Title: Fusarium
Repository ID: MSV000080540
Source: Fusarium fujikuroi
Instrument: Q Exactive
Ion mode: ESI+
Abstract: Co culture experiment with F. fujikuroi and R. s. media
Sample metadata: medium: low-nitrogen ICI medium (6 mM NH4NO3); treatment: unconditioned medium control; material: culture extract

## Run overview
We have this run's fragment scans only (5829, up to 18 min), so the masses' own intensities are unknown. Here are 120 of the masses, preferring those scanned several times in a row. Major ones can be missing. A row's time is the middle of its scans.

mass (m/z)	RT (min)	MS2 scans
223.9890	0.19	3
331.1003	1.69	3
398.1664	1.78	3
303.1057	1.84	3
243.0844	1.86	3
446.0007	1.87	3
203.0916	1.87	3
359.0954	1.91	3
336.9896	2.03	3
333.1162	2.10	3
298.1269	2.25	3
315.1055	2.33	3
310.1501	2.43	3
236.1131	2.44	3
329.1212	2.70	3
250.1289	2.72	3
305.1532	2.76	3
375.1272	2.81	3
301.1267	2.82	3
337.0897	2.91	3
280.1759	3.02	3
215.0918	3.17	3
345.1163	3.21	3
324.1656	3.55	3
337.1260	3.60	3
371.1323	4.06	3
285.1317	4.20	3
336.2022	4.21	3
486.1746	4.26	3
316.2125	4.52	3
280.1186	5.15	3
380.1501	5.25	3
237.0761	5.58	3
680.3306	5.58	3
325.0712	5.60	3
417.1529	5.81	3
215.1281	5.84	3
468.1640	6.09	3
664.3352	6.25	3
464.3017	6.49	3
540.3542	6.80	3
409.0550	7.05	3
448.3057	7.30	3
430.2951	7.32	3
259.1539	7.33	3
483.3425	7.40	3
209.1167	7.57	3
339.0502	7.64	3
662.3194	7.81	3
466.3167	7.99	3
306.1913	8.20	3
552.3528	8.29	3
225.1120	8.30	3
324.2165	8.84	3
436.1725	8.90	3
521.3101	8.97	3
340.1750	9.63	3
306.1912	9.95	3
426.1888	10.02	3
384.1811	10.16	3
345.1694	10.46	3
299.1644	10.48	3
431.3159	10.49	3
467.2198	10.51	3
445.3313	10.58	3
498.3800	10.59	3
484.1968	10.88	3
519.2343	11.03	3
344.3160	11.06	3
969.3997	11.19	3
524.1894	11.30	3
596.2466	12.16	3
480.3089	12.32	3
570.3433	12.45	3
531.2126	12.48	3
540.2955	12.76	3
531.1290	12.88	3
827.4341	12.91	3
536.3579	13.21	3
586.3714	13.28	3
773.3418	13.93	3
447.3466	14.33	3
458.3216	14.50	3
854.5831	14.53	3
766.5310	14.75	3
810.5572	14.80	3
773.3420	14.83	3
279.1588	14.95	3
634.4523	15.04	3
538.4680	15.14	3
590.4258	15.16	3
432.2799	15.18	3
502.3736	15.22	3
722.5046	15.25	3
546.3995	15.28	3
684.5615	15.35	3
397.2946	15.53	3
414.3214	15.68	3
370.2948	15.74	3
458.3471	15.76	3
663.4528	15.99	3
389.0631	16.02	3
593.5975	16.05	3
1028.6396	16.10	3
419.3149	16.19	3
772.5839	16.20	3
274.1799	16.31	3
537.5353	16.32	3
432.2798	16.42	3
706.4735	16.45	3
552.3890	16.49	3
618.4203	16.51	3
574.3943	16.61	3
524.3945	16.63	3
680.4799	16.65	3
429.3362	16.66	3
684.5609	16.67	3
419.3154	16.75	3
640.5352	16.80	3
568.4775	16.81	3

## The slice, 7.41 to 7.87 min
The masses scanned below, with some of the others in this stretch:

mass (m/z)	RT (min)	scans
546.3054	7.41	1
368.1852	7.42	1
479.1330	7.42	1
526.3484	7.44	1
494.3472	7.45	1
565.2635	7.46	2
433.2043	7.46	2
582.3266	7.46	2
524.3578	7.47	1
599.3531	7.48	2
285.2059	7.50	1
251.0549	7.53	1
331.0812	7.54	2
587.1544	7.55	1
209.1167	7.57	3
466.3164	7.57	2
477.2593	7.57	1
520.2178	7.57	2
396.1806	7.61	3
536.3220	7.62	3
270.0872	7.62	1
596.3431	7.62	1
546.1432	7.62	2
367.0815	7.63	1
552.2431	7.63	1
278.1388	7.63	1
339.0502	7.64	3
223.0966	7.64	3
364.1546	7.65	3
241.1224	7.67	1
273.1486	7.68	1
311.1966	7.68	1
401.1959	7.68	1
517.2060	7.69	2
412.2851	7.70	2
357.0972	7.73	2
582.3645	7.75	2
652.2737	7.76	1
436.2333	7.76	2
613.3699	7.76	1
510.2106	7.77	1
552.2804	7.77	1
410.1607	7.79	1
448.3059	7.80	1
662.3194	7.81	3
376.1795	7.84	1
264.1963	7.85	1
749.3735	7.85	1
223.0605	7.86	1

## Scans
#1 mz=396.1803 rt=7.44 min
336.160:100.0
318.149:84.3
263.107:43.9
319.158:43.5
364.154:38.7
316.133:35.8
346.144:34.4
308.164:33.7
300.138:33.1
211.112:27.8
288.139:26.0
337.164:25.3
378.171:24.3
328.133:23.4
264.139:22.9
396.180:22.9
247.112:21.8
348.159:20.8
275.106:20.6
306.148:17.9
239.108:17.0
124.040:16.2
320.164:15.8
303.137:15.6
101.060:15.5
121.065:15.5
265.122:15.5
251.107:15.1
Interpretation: C23H26NO5+; most likely C23H25NO5 as [M+H]+. No structure assigned. Confidence 0.79.
Peaks: 101.060 = C5H9O2+ | 121.065 = C8H9O+ | 124.040 = C6H6NO2+ | 211.112 = C15H15O+ | 239.108 = C16H15O2+ | 247.112 = C18H15O+ | 251.107 = C17H15O2+ | 263.107 = C18H15O2+ | 264.139 = C18H18NO+ | 275.106 = C19H15O2+ | 288.139 = C20H18NO+ | 300.138 = C21H18NO+ | 306.148 = C20H20NO2+ | 308.164 = C20H22NO2+ | 316.133 = C21H18NO2+ | 318.149 = C21H20NO2+ | 319.158 = C21H21NO2+• | 328.133 = C22H18NO2+ | 336.160 = C21H22NO3+ | 346.144 = C22H20NO3+ | 348.159 = C22H22NO3+ | 378.171 = C23H24NO4+ | 396.180 = C23H26NO5+ (precursor)

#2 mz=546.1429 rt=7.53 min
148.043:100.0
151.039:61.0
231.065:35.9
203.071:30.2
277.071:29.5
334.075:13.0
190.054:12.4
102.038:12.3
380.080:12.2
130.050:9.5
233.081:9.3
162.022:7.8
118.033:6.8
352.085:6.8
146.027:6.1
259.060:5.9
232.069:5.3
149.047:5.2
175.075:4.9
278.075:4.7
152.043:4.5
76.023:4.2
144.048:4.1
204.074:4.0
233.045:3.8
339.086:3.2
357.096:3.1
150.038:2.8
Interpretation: Ion formula probably C26H28NO10S+. Confidence 0.61.
Peaks: 76.023 = C2H6NS+ | 102.038 = C4H8NS+ | 118.033 = C4H8NOS+ | 130.050 = C5H8NO3+ | 144.048 = C6H10NOS+ | 146.027 = C5H8NO2S+ | 148.043 = C5H10NO2S+ | 151.039 = C8H7O3+ | 162.022 = C5H8NO3S+ | 175.075 = C11H11O2+ | 190.054 = C7H12NO3S+ | 203.071 = C12H11O3+ | 231.065 = C13H11O4+ | 233.081 = C13H13O4+ | 259.060 = C14H11O5+ | 277.071 = C14H13O6+ | 334.075 = C16H16NO5S+ | 352.085 = C16H18NO6S+ | 380.080 = C17H18NO7S+

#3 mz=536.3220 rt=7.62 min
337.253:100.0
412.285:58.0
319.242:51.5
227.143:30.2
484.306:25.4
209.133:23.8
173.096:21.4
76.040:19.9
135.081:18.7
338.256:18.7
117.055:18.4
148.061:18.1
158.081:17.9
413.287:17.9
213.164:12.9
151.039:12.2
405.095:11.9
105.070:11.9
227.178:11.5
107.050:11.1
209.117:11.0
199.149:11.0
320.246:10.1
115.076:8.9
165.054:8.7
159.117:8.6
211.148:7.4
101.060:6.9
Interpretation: Ion formula probably C29H46NO8+. Confidence 0.51.
Peaks: 76.040 = C2H6NO2+ | 101.060 = C5H9O2+ | 105.070 = C8H9+ | 107.050 = C7H7O+ | 115.076 = C6H11O2+ | 117.055 = C5H9O3+ | 135.081 = C9H11O+ | 148.061 = C5H10NO4+ | 151.039 = C8H7O3+ | 158.081 = C7H12NO3+ | 159.117 = C12H15+ | 165.054 = C9H9O3+ | 173.096 = C12H13O+ | 199.149 = C15H19+ | 209.133 = C16H17+ | 211.148 = C16H19+ | 213.164 = C16H21+ | 227.143 = C16H19O+ | 337.253 = C24H33O+ | 412.285 = C26H38NO3+

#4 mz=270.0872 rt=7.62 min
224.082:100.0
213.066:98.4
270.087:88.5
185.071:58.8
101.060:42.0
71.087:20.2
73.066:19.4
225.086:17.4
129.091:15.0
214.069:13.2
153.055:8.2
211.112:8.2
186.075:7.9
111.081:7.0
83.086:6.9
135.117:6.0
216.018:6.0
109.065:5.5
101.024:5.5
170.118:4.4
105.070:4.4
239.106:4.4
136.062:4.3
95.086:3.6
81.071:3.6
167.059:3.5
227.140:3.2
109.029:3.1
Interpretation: C14H12N3O3+; most likely C14H11N3O3 as [M+H]+. No structure assigned. Confidence 0.99.
Peaks: 101.024 = C4H5O3+ | 105.070 = C8H9+ | 153.055 = C8H9O3+ | 185.071 = C11H9N2O+ | 213.066 = C12H9N2O2+ | 224.082 = C13H10N3O+ | 270.087 = C14H12N3O3+ (precursor)

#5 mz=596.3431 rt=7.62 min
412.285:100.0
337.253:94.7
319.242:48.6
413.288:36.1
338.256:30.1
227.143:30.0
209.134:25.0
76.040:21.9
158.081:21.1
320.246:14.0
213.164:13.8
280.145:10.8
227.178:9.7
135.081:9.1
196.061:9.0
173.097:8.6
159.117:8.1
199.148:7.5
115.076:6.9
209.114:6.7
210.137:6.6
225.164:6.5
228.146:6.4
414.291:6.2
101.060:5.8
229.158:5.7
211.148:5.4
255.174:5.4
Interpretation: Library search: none. No formula scored well. Low-mass fragments fit 159.117 C12H15+, 135.081 C9H11O+, 115.076 C6H11O2+, 101.060 C5H9O2+, 76.040 C2H6NO2+.

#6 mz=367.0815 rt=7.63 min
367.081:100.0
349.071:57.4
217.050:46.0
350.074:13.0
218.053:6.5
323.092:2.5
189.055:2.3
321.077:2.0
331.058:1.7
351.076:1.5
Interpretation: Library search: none. Tentative formulas, best first: C20H15O7+ 0.86. Under C20H15O7+: fragments: 349.071 C20H13O6+, 323.092 C19H15O5+, 217.050 C12H9O4+.

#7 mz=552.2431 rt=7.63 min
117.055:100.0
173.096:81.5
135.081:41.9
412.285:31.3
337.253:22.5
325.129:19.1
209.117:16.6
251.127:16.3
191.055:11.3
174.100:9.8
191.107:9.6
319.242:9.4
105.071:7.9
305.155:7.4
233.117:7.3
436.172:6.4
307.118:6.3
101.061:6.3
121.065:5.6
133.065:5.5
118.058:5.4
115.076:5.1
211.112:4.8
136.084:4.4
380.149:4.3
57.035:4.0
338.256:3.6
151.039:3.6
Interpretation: Composition C27H38NO11+; not identified further. Confidence 0.99.
Peaks: 57.035 = C3H5O+ | 101.061 = C5H9O2+ | 105.071 = C8H9+ | 115.076 = C6H11O2+ | 117.055 = C5H9O3+ | 121.065 = C8H9O+ | 133.065 = C9H9O+ | 135.081 = C9H11O+ | 173.096 = C12H13O+ | 191.055 = C7H11O6+ | 191.107 = C12H15O2+ | 211.112 = C15H15O+ | 233.117 = C14H17O3+ | 251.127 = C14H19O4+ | 307.118 = C16H19O6+ | 319.242 = C24H31+ | 325.129 = C16H21O7+ | 337.253 = C24H33O+

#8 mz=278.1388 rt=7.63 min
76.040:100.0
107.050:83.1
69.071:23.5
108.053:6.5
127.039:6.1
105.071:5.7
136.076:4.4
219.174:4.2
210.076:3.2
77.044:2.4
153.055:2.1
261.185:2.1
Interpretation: Tentatively CC(C)=CCOc1ccc(CC(=O)NCC(=O)O)cc1 (C15H19NO4, [M+H]+). Confidence 0.57.
Peaks: 69.071 = C5H9+ | 76.040 = C2H6NO2+ | 105.071 = C8H9+ | 107.050 = C7H7O+ | 127.039 = C6H7O3+ | 136.076 = C8H10NO+
Structure candidates for C15H19NO4 [M+H]+, most likely first: 0.57 CC(C)=CCOc1ccc(CC(=O)NCC(=O)O)cc1 | 0.43 other

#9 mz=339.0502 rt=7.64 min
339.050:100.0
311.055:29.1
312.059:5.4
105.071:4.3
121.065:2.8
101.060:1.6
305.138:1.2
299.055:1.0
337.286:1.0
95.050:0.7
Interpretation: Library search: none. Tentative formulas, best first: C18H11O7+ 0.74. The first would be C18H10O7 as [M+H]+. Low-mass fragments fit 121.065 C8H9O+, 105.071 C8H9+, 101.060 C5H9O2+.

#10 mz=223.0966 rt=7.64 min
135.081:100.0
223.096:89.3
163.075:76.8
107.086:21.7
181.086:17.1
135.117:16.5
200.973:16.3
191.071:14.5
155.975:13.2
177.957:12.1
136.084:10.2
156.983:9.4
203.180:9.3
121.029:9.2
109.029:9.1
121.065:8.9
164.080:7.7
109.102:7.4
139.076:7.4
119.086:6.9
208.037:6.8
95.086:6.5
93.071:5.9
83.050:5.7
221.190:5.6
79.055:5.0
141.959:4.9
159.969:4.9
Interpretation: C12H15O4+; most likely C12H14O4 as [M+H]+. No structure assigned. Confidence 0.86.
Peaks: 79.055 = C6H7+ | 83.050 = C5H7O+ | 93.071 = C7H9+ | 95.086 = C7H11+ | 107.086 = C8H11+ | 109.029 = C6H5O2+ | 109.102 = C8H13+ | 119.086 = C9H11+ | 121.029 = C7H5O2+ | 121.065 = C8H9O+ | 135.081 = C9H11O+ | 135.117 = C10H15+ | 139.076 = C8H11O2+ | 163.075 = C10H11O2+ | 181.086 = C10H13O3+ | 191.071 = C11H11O3+ | 223.096 = C12H15O4+ (precursor)

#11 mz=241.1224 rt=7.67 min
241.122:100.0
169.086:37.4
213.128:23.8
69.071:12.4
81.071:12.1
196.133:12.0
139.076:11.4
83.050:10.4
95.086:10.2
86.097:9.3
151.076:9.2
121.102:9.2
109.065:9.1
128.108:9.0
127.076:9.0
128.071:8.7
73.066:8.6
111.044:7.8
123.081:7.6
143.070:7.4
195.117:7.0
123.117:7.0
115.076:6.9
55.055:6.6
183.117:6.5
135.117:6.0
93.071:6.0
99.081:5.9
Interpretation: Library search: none. No formula scored well. Precursor loses CO to 213.128, CH2O2 to 195.117. Low-mass fragments fit 135.117 C10H15+, 123.081 C8H11O+, 121.102 C9H13+, 115.076 C6H11O2+, 109.065 C7H9O+, 99.081 C6H11O+, 95.086 C7H11+, 93.071 C7H9+, 86.097 C5H12N+, 83.050 C5H7O+, 81.071 C6H9+, 69.071 C5H9+. Commonly read as 86.097 (leucine or isoleucine immonium), though other structures fit.

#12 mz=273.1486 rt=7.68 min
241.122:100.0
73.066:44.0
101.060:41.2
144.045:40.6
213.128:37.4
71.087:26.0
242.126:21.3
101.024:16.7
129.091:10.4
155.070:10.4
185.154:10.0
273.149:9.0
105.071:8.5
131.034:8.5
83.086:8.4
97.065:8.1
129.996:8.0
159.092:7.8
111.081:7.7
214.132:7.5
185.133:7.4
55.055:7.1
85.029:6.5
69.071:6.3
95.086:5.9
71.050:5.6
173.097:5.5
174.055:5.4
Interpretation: Composition C17H21O3+; not identified further. Confidence 0.93.
Peaks: 55.055 = C4H7+ | 69.071 = C5H9+ | 71.050 = C4H7O+ | 71.087 = C5H11+ | 73.066 = C4H9O+ | 83.086 = C6H11+ | 85.029 = C4H5O2+ | 95.086 = C7H11+ | 97.065 = C6H9O+ | 101.024 = C4H5O3+ | 101.060 = C5H9O2+ | 105.071 = C8H9+ | 111.081 = C7H11O+ | 129.091 = C7H13O2+ | 155.070 = C8H11O3+ | 173.097 = C12H13O+ | 185.133 = C14H17+ | 213.128 = C15H17O+ | 241.122 = C16H17O2+ | 273.149 = C17H21O3+ (precursor)

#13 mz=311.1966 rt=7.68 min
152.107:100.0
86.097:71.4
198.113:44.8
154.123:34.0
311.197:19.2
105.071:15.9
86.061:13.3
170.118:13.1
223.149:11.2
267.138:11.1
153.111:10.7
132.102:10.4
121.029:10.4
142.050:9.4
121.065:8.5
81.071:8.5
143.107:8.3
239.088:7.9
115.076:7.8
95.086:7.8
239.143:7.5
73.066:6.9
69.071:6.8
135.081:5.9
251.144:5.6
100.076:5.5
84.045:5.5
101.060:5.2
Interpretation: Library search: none. Tentative formulas, best first: C16H27N2O4+ 0.49. Low-mass fragments fit 142.050 C6H8NO3+, 135.081 C9H11O+, 132.102 C6H14NO2+, 121.065 C8H9O+, 115.076 C6H11O2+, 105.071 C8H9+, 101.060 C5H9O2+, 100.076 C5H10NO+, 95.086 C7H11+, 86.097 C5H12N+, 86.061 C4H8NO+, 84.045 C4H6NO+, 81.071 C6H9+, 73.066 C4H9O+, 69.071 C5H9+. Commonly read as 86.097 (leucine or isoleucine immonium), though other structures fit.

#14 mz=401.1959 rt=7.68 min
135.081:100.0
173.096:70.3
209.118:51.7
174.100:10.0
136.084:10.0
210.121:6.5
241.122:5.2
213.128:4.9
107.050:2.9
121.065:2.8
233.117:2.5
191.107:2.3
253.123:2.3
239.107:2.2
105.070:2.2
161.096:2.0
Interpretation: C23H29O6+; most likely C23H28O6 as [M+H]+. No structure assigned. Confidence 0.77. Class: Benzene and substituted derivatives.
Peaks: 135.081 = C9H11O+ | 173.096 = C12H13O+ | 209.118 = C12H17O3+ | 213.128 = C15H17O+ | 241.122 = C16H17O2+

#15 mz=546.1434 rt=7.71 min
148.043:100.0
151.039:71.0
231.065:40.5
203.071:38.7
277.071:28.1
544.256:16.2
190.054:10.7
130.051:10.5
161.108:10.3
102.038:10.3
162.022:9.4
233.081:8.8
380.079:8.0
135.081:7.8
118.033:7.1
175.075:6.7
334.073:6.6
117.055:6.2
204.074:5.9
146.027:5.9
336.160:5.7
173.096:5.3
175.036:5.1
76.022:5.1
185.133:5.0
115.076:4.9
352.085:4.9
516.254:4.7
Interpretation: Ion formula probably C26H28NO10S+. Confidence 0.61.
Peaks: 76.022 = C2H6NS+ | 102.038 = C4H8NS+ | 115.076 = C6H11O2+ | 117.055 = C5H9O3+ | 118.033 = C4H8NOS+ | 130.051 = C5H8NO3+ | 135.081 = C9H11O+ | 146.027 = C5H8NO2S+ | 148.043 = C5H10NO2S+ | 151.039 = C8H7O3+ | 162.022 = C5H8NO3S+ | 173.096 = C12H13O+ | 175.075 = C11H11O2+ | 185.133 = C14H17+ | 190.054 = C7H12NO3S+ | 203.071 = C12H11O3+ | 231.065 = C13H11O4+ | 233.081 = C13H13O4+ | 277.071 = C14H13O6+ | 334.073 = C19H12NO5+ | 336.160 = C21H22NO3+ | 352.085 = C16H18NO6S+ | 380.079 = C20H14NO7+

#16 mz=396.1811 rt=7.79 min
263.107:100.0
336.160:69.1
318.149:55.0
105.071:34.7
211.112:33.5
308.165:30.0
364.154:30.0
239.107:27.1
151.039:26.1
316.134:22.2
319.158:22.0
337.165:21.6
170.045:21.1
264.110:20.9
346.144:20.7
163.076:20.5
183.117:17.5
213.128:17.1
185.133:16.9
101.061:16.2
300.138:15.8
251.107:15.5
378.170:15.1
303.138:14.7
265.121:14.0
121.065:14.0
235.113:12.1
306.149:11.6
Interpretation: C23H26NO5+; most likely C23H25NO5 as [M+H]+. No structure assigned. Confidence 0.80.
Peaks: 101.061 = C5H9O2+ | 105.071 = C8H9+ | 121.065 = C8H9O+ | 151.039 = C8H7O3+ | 163.076 = C10H11O2+ | 170.045 = C7H8NO4+ | 183.117 = C14H15+ | 185.133 = C14H17+ | 211.112 = C15H15O+ | 213.128 = C15H17O+ | 235.113 = C17H15O+ | 239.107 = C16H15O2+ | 251.107 = C17H15O2+ | 263.107 = C18H15O2+ | 300.138 = C21H18NO+ | 303.138 = C21H19O2+ | 306.149 = C20H20NO2+ | 308.165 = C20H22NO2+ | 316.134 = C21H18NO2+ | 318.149 = C21H20NO2+ | 319.158 = C21H21NO2+• | 336.160 = C21H22NO3+ | 346.144 = C22H20NO3+ | 364.154 = C22H22NO4+ | 378.170 = C23H24NO4+

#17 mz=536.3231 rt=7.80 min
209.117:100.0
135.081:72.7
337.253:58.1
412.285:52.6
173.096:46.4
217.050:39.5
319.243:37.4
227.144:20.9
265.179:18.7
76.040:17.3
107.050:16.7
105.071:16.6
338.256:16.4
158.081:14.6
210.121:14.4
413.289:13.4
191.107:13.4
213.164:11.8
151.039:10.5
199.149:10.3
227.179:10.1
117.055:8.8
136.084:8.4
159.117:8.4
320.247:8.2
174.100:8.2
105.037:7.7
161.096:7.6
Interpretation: Ion formula probably C29H46NO8+. Confidence 0.51.
Peaks: 76.040 = C2H6NO2+ | 105.071 = C8H9+ | 107.050 = C7H7O+ | 117.055 = C5H9O3+ | 135.081 = C9H11O+ | 151.039 = C8H7O3+ | 158.081 = C7H12NO3+ | 159.117 = C12H15+ | 161.096 = C11H13O+ | 173.096 = C12H13O+ | 191.107 = C12H15O2+ | 199.149 = C15H19+ | 209.117 = C12H17O3+ | 213.164 = C16H21+ | 217.050 = C12H9O4+ | 227.144 = C16H19O+ | 227.179 = C17H23+ | 265.179 = C16H25O3+ | 337.253 = C24H33O+ | 412.285 = C26H38NO3+

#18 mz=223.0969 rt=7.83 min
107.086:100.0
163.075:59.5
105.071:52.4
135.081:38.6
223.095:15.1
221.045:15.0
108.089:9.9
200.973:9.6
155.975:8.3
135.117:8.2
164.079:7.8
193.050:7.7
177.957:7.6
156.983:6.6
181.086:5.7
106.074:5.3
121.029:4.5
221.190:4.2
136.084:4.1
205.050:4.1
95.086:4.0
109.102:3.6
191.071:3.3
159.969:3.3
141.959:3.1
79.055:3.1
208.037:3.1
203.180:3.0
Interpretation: C12H15O4+; most likely C12H14O4 as [M+H]+. No structure assigned. Confidence 0.87.
Peaks: 105.071 = C8H9+ | 107.086 = C8H11+ | 121.029 = C7H5O2+ | 135.081 = C9H11O+ | 135.117 = C10H15+ | 163.075 = C10H11O2+ | 181.086 = C10H13O3+ | 193.050 = C10H9O4+ | 223.095 = C12H15O4+ (precursor)

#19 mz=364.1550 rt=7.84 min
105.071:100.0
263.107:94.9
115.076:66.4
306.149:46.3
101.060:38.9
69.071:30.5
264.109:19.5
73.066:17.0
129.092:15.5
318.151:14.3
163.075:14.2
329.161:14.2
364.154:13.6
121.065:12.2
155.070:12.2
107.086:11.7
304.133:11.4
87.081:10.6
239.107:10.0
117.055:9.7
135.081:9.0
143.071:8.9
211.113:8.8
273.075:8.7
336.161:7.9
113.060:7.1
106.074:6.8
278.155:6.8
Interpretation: Ion formula probably C22H22NO4+. Confidence 0.90.
Peaks: 69.071 = C5H9+ | 73.066 = C4H9O+ | 87.081 = C5H11O+ | 101.060 = C5H9O2+ | 105.071 = C8H9+ | 107.086 = C8H11+ | 113.060 = C6H9O2+ | 115.076 = C6H11O2+ | 117.055 = C5H9O3+ | 121.065 = C8H9O+ | 129.092 = C7H13O2+ | 135.081 = C9H11O+ | 143.071 = C7H11O3+ | 155.070 = C8H11O3+ | 163.075 = C10H11O2+ | 211.113 = C15H15O+ | 239.107 = C16H15O2+ | 263.107 = C18H15O2+ | 278.155 = C19H20NO+ | 304.133 = C20H18NO2+ | 306.149 = C20H20NO2+ | 318.151 = C21H20NO2+ | 336.161 = C21H22NO3+ | 364.154 = C22H22NO4+ (precursor)

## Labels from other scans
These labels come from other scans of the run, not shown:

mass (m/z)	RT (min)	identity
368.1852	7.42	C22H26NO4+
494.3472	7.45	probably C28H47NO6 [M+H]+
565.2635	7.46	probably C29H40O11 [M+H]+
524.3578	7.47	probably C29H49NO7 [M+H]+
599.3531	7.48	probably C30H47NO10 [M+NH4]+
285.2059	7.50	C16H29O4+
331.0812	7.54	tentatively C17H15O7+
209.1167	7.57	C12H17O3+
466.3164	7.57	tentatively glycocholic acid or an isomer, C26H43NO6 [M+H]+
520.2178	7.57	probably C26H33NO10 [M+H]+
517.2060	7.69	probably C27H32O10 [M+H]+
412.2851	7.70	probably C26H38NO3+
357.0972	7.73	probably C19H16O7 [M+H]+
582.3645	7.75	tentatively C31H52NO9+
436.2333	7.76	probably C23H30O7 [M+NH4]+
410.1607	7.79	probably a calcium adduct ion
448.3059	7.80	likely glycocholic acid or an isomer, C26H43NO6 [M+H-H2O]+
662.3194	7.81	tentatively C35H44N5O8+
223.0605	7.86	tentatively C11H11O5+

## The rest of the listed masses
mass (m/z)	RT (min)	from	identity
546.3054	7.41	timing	probably [M+H-2H2O]+ of the molecule that gives 599.3531 (C30H47NO10)
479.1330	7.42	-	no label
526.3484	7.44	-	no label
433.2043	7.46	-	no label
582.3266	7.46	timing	probably [M+H]+ of the molecule that gives 599.3531 (C30H47NO10)
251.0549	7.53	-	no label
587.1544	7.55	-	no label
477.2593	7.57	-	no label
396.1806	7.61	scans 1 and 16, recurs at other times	probably C23H25NO5 [M+H]+ (perhaps background, or a peak's tail)
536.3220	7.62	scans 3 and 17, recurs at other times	tentatively C29H46NO8+ (perhaps background, or a peak's tail)
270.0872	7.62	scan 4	probably C14H11N3O3 [M+H]+
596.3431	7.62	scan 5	no label
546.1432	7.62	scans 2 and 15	tentatively C26H28NO10S+
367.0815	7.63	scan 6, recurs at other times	no label (perhaps background, or a peak's tail)
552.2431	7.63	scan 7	C27H38NO11+
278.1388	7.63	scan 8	tentatively CC(C)=CCOc1ccc(CC(=O)NCC(=O)O)cc1, C15H19NO4 [M+H]+
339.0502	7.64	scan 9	no label
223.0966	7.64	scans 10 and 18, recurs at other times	probably C12H14O4 [M+H]+ (perhaps background, or a peak's tail)
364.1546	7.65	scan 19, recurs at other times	tentatively C22H22NO4+ (perhaps background, or a peak's tail)
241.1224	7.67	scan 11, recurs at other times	no label (perhaps background, or a peak's tail)
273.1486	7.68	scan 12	C17H21O3+
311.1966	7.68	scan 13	no label
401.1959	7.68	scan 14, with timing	probably [M+H-H2O]+ of the molecule that gives 436.2333 (C23H30O7)
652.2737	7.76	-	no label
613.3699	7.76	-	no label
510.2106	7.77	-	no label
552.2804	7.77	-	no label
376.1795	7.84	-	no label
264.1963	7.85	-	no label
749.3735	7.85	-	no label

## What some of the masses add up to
- At 7.48 min, 3 masses probably come from one molecule, C30H47NO10: 599.3531 [M+NH4]+, 582.3266 [M+H]+ and 546.3054 [M+H-2H2O]+.
- At 7.76 min, 2 masses probably come from one molecule, C23H30O7: 436.2333 [M+NH4]+ and 401.1959 [M+H-H2O]+.